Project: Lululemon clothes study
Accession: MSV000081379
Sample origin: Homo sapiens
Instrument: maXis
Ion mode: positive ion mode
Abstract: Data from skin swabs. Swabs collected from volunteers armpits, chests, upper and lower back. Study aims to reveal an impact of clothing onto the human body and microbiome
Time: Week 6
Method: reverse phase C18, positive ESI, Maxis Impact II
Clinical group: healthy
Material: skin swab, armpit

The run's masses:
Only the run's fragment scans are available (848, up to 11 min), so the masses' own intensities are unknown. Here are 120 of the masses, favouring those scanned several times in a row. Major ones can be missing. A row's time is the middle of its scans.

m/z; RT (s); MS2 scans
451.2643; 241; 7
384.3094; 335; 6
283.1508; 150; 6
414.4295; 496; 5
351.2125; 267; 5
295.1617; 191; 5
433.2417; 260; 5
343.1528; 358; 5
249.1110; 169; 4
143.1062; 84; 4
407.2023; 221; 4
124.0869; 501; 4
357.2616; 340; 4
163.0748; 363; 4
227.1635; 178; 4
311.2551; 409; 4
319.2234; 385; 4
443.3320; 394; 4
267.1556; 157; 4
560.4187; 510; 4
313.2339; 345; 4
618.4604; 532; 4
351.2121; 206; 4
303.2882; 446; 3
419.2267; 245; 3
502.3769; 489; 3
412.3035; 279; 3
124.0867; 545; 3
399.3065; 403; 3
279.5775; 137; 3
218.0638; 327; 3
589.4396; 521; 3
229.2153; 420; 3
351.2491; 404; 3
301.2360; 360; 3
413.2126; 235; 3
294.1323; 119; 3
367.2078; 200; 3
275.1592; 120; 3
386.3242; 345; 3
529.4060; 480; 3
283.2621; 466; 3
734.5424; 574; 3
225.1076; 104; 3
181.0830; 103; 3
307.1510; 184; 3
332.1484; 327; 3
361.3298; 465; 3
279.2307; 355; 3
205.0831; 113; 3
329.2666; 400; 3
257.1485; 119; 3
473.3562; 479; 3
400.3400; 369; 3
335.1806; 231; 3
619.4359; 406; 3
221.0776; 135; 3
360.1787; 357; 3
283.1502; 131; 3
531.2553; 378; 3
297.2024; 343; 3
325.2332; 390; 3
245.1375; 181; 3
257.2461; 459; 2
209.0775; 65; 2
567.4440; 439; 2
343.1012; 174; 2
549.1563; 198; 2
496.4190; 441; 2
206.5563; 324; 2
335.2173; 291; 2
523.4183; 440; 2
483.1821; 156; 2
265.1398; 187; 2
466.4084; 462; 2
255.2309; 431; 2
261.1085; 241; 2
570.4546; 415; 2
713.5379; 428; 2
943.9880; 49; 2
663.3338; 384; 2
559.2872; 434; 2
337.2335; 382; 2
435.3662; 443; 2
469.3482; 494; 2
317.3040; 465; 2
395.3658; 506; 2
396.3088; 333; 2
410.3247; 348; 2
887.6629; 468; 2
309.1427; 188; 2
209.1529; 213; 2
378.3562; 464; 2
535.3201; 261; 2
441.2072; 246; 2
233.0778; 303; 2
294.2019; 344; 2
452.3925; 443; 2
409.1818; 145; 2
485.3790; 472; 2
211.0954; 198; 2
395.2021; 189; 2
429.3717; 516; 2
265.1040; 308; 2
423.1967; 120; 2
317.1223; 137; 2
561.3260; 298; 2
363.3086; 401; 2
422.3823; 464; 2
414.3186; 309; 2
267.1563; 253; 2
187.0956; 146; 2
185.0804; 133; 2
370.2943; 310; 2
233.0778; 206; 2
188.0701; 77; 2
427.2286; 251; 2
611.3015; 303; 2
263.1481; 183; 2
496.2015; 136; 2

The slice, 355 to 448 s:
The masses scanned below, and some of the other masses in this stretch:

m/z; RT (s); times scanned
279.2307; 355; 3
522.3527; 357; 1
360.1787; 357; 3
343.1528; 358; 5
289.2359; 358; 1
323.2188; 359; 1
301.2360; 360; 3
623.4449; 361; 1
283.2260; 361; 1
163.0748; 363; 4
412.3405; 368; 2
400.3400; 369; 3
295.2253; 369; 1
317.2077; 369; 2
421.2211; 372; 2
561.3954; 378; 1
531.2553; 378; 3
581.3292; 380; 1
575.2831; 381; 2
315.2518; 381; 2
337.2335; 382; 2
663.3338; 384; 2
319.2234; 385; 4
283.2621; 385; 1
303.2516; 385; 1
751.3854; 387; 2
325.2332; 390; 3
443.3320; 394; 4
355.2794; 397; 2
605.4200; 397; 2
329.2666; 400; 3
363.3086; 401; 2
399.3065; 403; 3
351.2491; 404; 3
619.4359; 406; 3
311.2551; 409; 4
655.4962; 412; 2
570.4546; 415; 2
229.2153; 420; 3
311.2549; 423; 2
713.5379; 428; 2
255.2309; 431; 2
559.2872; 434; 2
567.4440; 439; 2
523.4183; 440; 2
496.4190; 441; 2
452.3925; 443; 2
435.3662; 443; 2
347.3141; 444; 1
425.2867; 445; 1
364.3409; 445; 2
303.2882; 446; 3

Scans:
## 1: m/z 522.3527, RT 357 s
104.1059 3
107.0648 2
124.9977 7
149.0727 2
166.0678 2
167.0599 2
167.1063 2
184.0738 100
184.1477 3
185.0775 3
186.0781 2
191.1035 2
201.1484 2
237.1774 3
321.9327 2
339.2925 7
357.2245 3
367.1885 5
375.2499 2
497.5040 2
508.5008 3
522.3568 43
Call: lysophosphatidylcholine; LPC 18:1; C26H52NO7P; [M+H]+.
Peak formulas, by exact mass: 367.1885 C16H32O7P+ (loss of C10H21N); 522.3568 C26H53NO7P+ (precursor)

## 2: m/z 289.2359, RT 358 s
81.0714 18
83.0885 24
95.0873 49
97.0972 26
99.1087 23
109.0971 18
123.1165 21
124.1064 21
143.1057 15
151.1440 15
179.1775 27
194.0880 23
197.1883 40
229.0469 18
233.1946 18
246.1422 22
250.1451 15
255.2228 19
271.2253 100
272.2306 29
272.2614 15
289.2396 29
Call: A weak lead: MG 13:0, C16H32O4, [M+H]+. Some main peaks are unassigned, so the spectrum may be mixed.

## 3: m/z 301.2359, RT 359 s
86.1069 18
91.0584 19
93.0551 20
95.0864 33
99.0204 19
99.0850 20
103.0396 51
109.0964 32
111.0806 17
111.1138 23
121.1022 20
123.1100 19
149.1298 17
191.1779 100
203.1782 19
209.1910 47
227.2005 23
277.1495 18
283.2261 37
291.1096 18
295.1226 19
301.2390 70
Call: Tentative composition C17H33O4+.
Peak formulas, by exact mass: 93.0551 C3H9O3+; 95.0864 C7H11+; 103.0396 C4H7O3+ (loss of C13H26O); 111.0806 C7H11O+ (loss of C10H22O3); 121.1022 C9H13+; 191.1779 C14H23+; 203.1782 C15H23+; 209.1910 C14H25O+ (loss of C3H8O3); 227.2005 C14H27O2+ (loss of C3H6O2); 283.2261 C17H31O3+ (loss of H2O); 301.2390 C17H33O4+ (precursor)

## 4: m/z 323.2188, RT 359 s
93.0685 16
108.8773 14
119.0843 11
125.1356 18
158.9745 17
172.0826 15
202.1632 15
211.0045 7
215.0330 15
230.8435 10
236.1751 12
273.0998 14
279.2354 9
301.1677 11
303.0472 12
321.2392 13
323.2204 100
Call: The ion is C17H32NaO4+. Another ion of the same compound would help confirm this.

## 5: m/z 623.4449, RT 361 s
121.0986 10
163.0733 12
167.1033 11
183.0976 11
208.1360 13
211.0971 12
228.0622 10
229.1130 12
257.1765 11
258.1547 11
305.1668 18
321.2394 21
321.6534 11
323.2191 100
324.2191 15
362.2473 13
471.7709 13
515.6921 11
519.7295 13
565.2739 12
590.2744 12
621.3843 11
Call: A weak lead: MG 14:1, C17H32O4, [2M+Na]+. Another ion of the same compound would help confirm this.
Peak formulas, by exact mass: 163.0733 C8H12NaO2+; 167.1033 C8H16NaO2+; 183.0976 C8H16NaO3+; 211.0971 C11H15O4+; 257.1765 C14H25O4+

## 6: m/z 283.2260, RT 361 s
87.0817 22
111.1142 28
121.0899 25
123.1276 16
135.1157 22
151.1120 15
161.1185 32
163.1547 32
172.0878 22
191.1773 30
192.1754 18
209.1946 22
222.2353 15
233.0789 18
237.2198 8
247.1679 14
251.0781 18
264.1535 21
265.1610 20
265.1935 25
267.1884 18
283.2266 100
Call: Comes out with scan 5, and the two masses fit one molecule, C17H32O4, as [2M+Na]+ there and [M+H-H2O]+ here. The ion is then C17H31O3+.

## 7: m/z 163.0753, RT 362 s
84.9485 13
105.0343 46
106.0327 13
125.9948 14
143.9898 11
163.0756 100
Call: The ion is C10H11O2+. May be an in-source fragment.

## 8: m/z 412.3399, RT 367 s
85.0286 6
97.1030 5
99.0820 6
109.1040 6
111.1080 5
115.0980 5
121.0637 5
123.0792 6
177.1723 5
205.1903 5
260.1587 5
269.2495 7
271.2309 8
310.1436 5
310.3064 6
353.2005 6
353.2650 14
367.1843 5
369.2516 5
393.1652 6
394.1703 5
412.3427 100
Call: The ion is C24H46NO4+. A better scan would help confirm this.

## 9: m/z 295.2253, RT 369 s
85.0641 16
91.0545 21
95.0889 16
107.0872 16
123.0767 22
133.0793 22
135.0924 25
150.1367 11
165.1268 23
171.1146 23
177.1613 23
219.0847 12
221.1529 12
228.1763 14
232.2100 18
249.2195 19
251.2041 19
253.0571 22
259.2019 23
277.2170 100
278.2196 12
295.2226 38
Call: C18H31O3+; most likely C18H30O3 as [M+H]+. No structure assigned.

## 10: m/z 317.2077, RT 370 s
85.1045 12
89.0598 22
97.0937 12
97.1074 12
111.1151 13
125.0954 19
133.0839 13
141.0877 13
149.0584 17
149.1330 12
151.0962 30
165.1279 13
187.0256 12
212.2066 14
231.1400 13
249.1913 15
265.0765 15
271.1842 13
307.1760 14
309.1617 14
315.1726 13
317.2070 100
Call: Comes out with scan 9, and together they fit one molecule, C18H30O3, as [M+H]+ there and [M+Na]+ here. So this ion is probably C18H30NaO3+.

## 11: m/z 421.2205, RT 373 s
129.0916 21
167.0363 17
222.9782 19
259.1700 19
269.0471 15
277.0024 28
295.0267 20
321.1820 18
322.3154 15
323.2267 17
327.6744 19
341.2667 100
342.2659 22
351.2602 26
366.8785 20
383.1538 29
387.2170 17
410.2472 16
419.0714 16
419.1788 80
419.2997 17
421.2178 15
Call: Tentative composition C18H38NaO7S+. A better scan would help confirm this. Some main peaks are unassigned, so the spectrum may be mixed.

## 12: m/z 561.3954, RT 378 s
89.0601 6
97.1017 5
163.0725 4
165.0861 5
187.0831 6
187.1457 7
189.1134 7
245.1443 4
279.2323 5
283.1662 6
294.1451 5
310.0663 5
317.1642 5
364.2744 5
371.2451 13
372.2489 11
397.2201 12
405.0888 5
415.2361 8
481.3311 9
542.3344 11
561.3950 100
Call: Tentative composition C28H58NaO9+. Another ion of the same compound would help confirm this.

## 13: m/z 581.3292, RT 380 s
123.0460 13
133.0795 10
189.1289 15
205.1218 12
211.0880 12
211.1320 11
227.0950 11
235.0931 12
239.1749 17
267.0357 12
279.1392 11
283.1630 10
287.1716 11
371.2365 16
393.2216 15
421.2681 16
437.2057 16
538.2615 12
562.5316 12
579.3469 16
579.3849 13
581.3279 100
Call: Tentative composition C29H50NaO10+.
Peak formulas, by exact mass: 123.0460 C7H7O2+; 189.1289 C13H17O+; 235.0931 C11H16NaO4+; 267.0357 C8H11O10+; 279.1392 C19H19O2+; 371.2365 C18H36NaO6+; 393.2216 C20H34NaO6+ (loss of C9H16O4); 581.3279 C29H50NaO10+ (precursor)

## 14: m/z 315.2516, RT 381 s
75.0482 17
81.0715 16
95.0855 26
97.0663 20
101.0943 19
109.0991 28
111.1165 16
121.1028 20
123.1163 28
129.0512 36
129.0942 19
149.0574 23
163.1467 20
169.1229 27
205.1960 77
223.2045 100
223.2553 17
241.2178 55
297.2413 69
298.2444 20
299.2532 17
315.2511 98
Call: A weak lead: MG 15:1, C18H34O4, [M+H]+.
Peak formulas, by exact mass: 81.0715 C6H9+; 95.0855 C7H11+; 97.0663 C6H9O+; 101.0943 C6H13O+; 111.1165 C8H15+; 121.1028 C9H13+; 123.1163 C9H15+ (loss of C9H20O4); 163.1467 C12H19+; 169.1229 C10H17O2+ (loss of C8H18O2); 205.1960 C15H25+; 223.2045 C15H27O+ (loss of C3H8O3); 241.2178 C15H29O2+ (loss of C3H6O2); 297.2413 C18H33O3+ (loss of H2O); 315.2511 C18H35O4+ (precursor)

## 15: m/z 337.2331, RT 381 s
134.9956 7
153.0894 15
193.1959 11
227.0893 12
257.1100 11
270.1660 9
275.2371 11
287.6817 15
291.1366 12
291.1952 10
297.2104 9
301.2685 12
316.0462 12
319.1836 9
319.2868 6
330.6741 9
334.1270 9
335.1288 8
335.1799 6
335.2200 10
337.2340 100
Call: Appears at about the same time as scan 14, and together they fit one molecule, C18H34O4, as [M+H]+ there and [M+Na]+ here. The ion is then C18H34NaO4+.

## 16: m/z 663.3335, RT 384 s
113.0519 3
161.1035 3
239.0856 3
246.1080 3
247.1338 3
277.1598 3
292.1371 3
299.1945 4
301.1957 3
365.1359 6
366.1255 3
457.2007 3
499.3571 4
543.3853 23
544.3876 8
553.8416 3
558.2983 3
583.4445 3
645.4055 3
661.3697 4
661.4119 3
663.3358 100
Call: No formula scored well. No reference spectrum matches.

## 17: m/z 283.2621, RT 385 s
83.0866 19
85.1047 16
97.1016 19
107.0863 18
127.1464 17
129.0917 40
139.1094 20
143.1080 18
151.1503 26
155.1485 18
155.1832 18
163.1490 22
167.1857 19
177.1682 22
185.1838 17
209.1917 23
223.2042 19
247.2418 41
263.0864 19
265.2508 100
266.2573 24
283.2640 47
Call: The ion is C18H35O2+.
Peak formulas, by exact mass: 83.0866 C6H11+; 97.1016 C7H13+ (loss of C11H22O2); 107.0863 C8H11+; 127.1464 C9H19+ (loss of C9H16O2); 129.0917 C7H13O2+ (loss of C11H22); 143.1080 C8H15O2+ (loss of C10H20); 209.1917 C14H25O+ (loss of C4H10O); 223.2042 C15H27O+ (loss of C3H8O); 247.2418 C18H31+ (loss of 2 H2O); 265.2508 C18H33O+ (loss of H2O); 283.2640 C18H35O2+ (precursor)

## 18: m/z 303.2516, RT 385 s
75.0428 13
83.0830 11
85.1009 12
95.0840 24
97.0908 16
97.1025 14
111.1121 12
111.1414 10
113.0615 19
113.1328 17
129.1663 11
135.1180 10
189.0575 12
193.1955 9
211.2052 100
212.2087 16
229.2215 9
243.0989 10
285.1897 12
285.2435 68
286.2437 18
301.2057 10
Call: Probably MG 14:0, C17H34O4, as [M+H]+.
Peak formulas, by exact mass: 75.0428 C3H7O2+; 85.1009 C6H13+; 95.0840 C7H11+; 97.1025 C7H13+; 113.0615 C6H9O2+; 113.1328 C8H17+ (loss of C9H18O4); 135.1180 C10H15+; 193.1955 C14H25+; 211.2052 C14H27O+ (loss of C3H8O3); 285.2435 C17H33O3+ (loss of H2O)

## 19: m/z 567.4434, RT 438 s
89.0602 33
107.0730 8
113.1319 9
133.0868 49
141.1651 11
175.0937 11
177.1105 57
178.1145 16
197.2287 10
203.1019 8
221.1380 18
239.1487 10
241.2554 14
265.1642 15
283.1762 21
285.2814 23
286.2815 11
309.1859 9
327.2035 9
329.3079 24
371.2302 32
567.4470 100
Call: C30H63O9+; most likely C30H62O9 as [M+H]+. No structure assigned.
Peak formulas, by exact mass: 89.0602 C4H9O2+; 113.1319 C8H17+; 133.0868 C6H13O3+; 141.1651 C10H21+; 177.1105 C8H17O4+; 197.2287 C14H29+; 221.1380 C10H21O5+; 239.1487 C10H23O6+; 241.2554 C16H33O+; 265.1642 C12H25O6+; 283.1762 C12H27O7+; 285.2814 C18H37O2+; 327.2035 C14H31O8+; 329.3079 C20H41O3+; 371.2302 C16H35O9+ (loss of C14H28); 567.4470 C30H63O9+ (precursor)
Chance of each structure for C30H62O9 [M+H]+: CCCCCCCCCCCCCCOCCOCCOCCOCCOCCOCCOCCOCCO (49%); something else (51%)

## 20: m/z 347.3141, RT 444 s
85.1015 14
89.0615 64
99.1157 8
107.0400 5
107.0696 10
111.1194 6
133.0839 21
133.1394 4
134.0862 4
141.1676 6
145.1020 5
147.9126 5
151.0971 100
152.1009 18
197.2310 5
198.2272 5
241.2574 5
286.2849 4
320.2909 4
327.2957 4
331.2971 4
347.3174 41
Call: [M+H]+ of C20H42O4; a weak lead is 2-[2-(2-tetradecoxyethoxy)ethoxy]ethanol, CCCCCCCCCCCCCCOCCOCCOCCO or something close to it. A better scan would help confirm this.
Peak formulas, by exact mass: 85.1015 C6H13+; 99.1157 C7H15+; 107.0696 C4H11O3+; 151.0971 C6H15O4+ (loss of C14H28); 347.3174 C20H43O4+ (precursor)

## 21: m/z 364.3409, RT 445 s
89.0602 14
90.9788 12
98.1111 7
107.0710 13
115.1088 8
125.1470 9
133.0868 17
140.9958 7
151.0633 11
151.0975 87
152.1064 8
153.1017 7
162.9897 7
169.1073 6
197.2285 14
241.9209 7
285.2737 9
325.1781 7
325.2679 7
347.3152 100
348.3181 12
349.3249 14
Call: Appears at about the same time as scan 20, and together they fit one molecule, C20H42O4, as [M+H]+ there and [M+NH4]+ here. That would make the ion C20H46NO4+.
Peak formulas, by exact mass: 107.0710 C4H11O3+; 151.0975 C6H15O4+; 197.2285 C14H29+; 347.3152 C20H43O4+ (loss of NH3)
Chance of each structure for C20H42O4 [M+NH4]+: 2-[2-(2-tetradecoxyethoxy)ethoxy]ethanol, CCCCCCCCCCCCCCOCCOCCOCCO (47%); something else (53%)

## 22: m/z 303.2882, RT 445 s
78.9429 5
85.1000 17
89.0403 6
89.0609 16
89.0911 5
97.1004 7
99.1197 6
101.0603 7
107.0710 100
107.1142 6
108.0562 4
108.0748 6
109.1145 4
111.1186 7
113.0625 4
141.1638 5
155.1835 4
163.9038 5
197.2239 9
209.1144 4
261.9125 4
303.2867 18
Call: C18H39O3+; most likely C18H38O3 as [M+H]+. No structure assigned.
Peak formulas, by exact mass: 85.1000 C6H13+; 97.1004 C7H13+; 101.0603 C5H9O2+; 107.0710 C4H11O3+ (loss of C14H28); 111.1186 C8H15+; 141.1638 C10H21+ (loss of C8H18O3); 303.2867 C18H39O3+ (precursor)
Chance of each structure for C18H38O3 [M+H]+: 2-(2-tetradecoxyethoxy)ethanol, CCCCCCCCCCCCCCOCCOCCO (52%); something else (48%)

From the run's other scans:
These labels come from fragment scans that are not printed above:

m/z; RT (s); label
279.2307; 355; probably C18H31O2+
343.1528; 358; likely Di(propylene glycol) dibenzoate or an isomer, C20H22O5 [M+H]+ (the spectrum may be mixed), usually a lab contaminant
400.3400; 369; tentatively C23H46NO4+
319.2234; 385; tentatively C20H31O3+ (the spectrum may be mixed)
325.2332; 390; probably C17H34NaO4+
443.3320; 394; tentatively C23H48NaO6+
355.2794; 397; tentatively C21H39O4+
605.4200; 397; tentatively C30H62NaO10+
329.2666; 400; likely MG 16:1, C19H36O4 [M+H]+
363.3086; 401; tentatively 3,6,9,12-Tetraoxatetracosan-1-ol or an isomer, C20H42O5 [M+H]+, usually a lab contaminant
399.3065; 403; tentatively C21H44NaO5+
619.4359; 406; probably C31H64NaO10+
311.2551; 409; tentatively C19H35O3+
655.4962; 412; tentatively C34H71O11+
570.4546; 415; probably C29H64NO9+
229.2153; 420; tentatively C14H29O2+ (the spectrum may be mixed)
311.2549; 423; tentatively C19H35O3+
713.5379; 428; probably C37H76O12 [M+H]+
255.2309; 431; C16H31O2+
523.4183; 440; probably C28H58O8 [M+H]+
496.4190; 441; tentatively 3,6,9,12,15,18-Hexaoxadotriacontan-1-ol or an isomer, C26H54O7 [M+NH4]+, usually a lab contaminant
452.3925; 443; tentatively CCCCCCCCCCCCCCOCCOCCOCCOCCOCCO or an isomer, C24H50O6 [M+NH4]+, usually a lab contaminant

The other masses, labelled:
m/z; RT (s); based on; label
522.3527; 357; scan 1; LPC 18:1, C26H52NO7P [M+H]+
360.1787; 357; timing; probably [M+NH4]+ of the molecule that gives 343.1528 (likely Di(propylene glycol) dibenzoate or an isomer), usually a lab contaminant
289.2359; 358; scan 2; tentatively MG 13:0, C16H32O4 [M+H]+ (the spectrum may be mixed), often an added standard
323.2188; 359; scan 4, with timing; probably [M+Na]+ of the molecule that gives 623.4449 (tentatively MG 14:1)
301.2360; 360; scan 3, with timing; probably [M+H]+ of the molecule that gives 623.4449 (tentatively MG 14:1)
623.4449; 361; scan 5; tentatively MG 14:1, C17H32O4 [2M+Na]+
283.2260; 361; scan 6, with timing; probably [M+H-H2O]+ of the molecule that gives 623.4449 (tentatively MG 14:1)
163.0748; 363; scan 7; probably C10H11O2+
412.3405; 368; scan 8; probably C24H46NO4+
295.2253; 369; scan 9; probably C18H30O3 [M+H]+
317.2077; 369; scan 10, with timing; probably [M+Na]+ of the molecule that gives 295.2253 (C18H30O3)
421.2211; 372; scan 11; tentatively C18H38NaO7S+ (the spectrum may be mixed)
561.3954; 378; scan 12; tentatively C28H58NaO9+
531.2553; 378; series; probably an ethoxylated polymer, in a series with steps of C2H4O
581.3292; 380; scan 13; tentatively C29H50NaO10+
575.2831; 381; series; probably an ethoxylated polymer, in a series with steps of C2H4O
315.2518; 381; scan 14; tentatively MG 15:1, C18H34O4 [M+H]+
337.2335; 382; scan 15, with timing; probably [M+Na]+ of the molecule that gives 315.2518 (tentatively MG 15:1)
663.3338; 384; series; probably an ethoxylated polymer, in a series with steps of C2H4O
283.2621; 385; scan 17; C18H35O2+
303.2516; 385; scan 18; likely MG 14:0, C17H34O4 [M+H]+
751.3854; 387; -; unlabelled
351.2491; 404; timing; probably [M+Na]+ of the molecule that gives 329.2666 (likely MG 16:1)
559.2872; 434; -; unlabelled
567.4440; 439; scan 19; probably C30H62O9 [M+H]+
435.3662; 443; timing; probably [M+H]+ of the molecule that gives 452.3925 (tentatively CCCCCCCCCCCCCCOCCOCCOCCOCCOCCO or an isomer), usually a lab contaminant
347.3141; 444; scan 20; tentatively 2-[2-(2-tetradecoxyethoxy)ethoxy]ethanol or an isomer, C20H42O4 [M+H]+, usually a lab contaminant
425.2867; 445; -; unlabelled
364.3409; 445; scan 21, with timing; probably [M+NH4]+ of the molecule that gives 347.3141 (tentatively 2-[2-(2-tetradecoxyethoxy)ethoxy]ethanol or an isomer), usually a lab contaminant
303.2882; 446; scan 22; probably C18H38O3 [M+H]+

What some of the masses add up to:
- At 358 s, 2 masses probably come from one molecule, likely Di(propylene glycol) dibenzoate or an isomer (C20H22O5), usually a lab contaminant: 343.1528 [M+H]+ and 360.1787 [M+NH4]+.
- At 361 s, 4 masses probably come from one molecule, tentatively MG 14:1 (C17H32O4): 623.4449 [2M+Na]+, 301.2360 [M+H]+, 323.2188 [M+Na]+ and 283.2260 [M+H-H2O]+.
- At 369 s, 2 masses probably come from one molecule, C18H30O3: 295.2253 [M+H]+ and 317.2077 [M+Na]+.
- At 381 s, 2 masses probably come from one molecule, tentatively MG 15:1 (C18H34O4): 315.2518 [M+H]+ and 337.2335 [M+Na]+.
- At 400 s, 2 masses probably come from one molecule, likely MG 16:1 (C19H36O4): 329.2666 [M+H]+ and 351.2491 [M+Na]+.
- At 443 s, 2 masses probably come from one molecule, tentatively CCCCCCCCCCCCCCOCCOCCOCCOCCOCCO or an isomer (C24H50O6), usually a lab contaminant: 452.3925 [M+NH4]+ and 435.3662 [M+H]+.
- At 444 s, 2 masses probably come from one molecule, tentatively 2-[2-(2-tetradecoxyethoxy)ethoxy]ethanol or an isomer (C20H42O4), usually a lab contaminant: 347.3141 [M+H]+ and 364.3409 [M+NH4]+.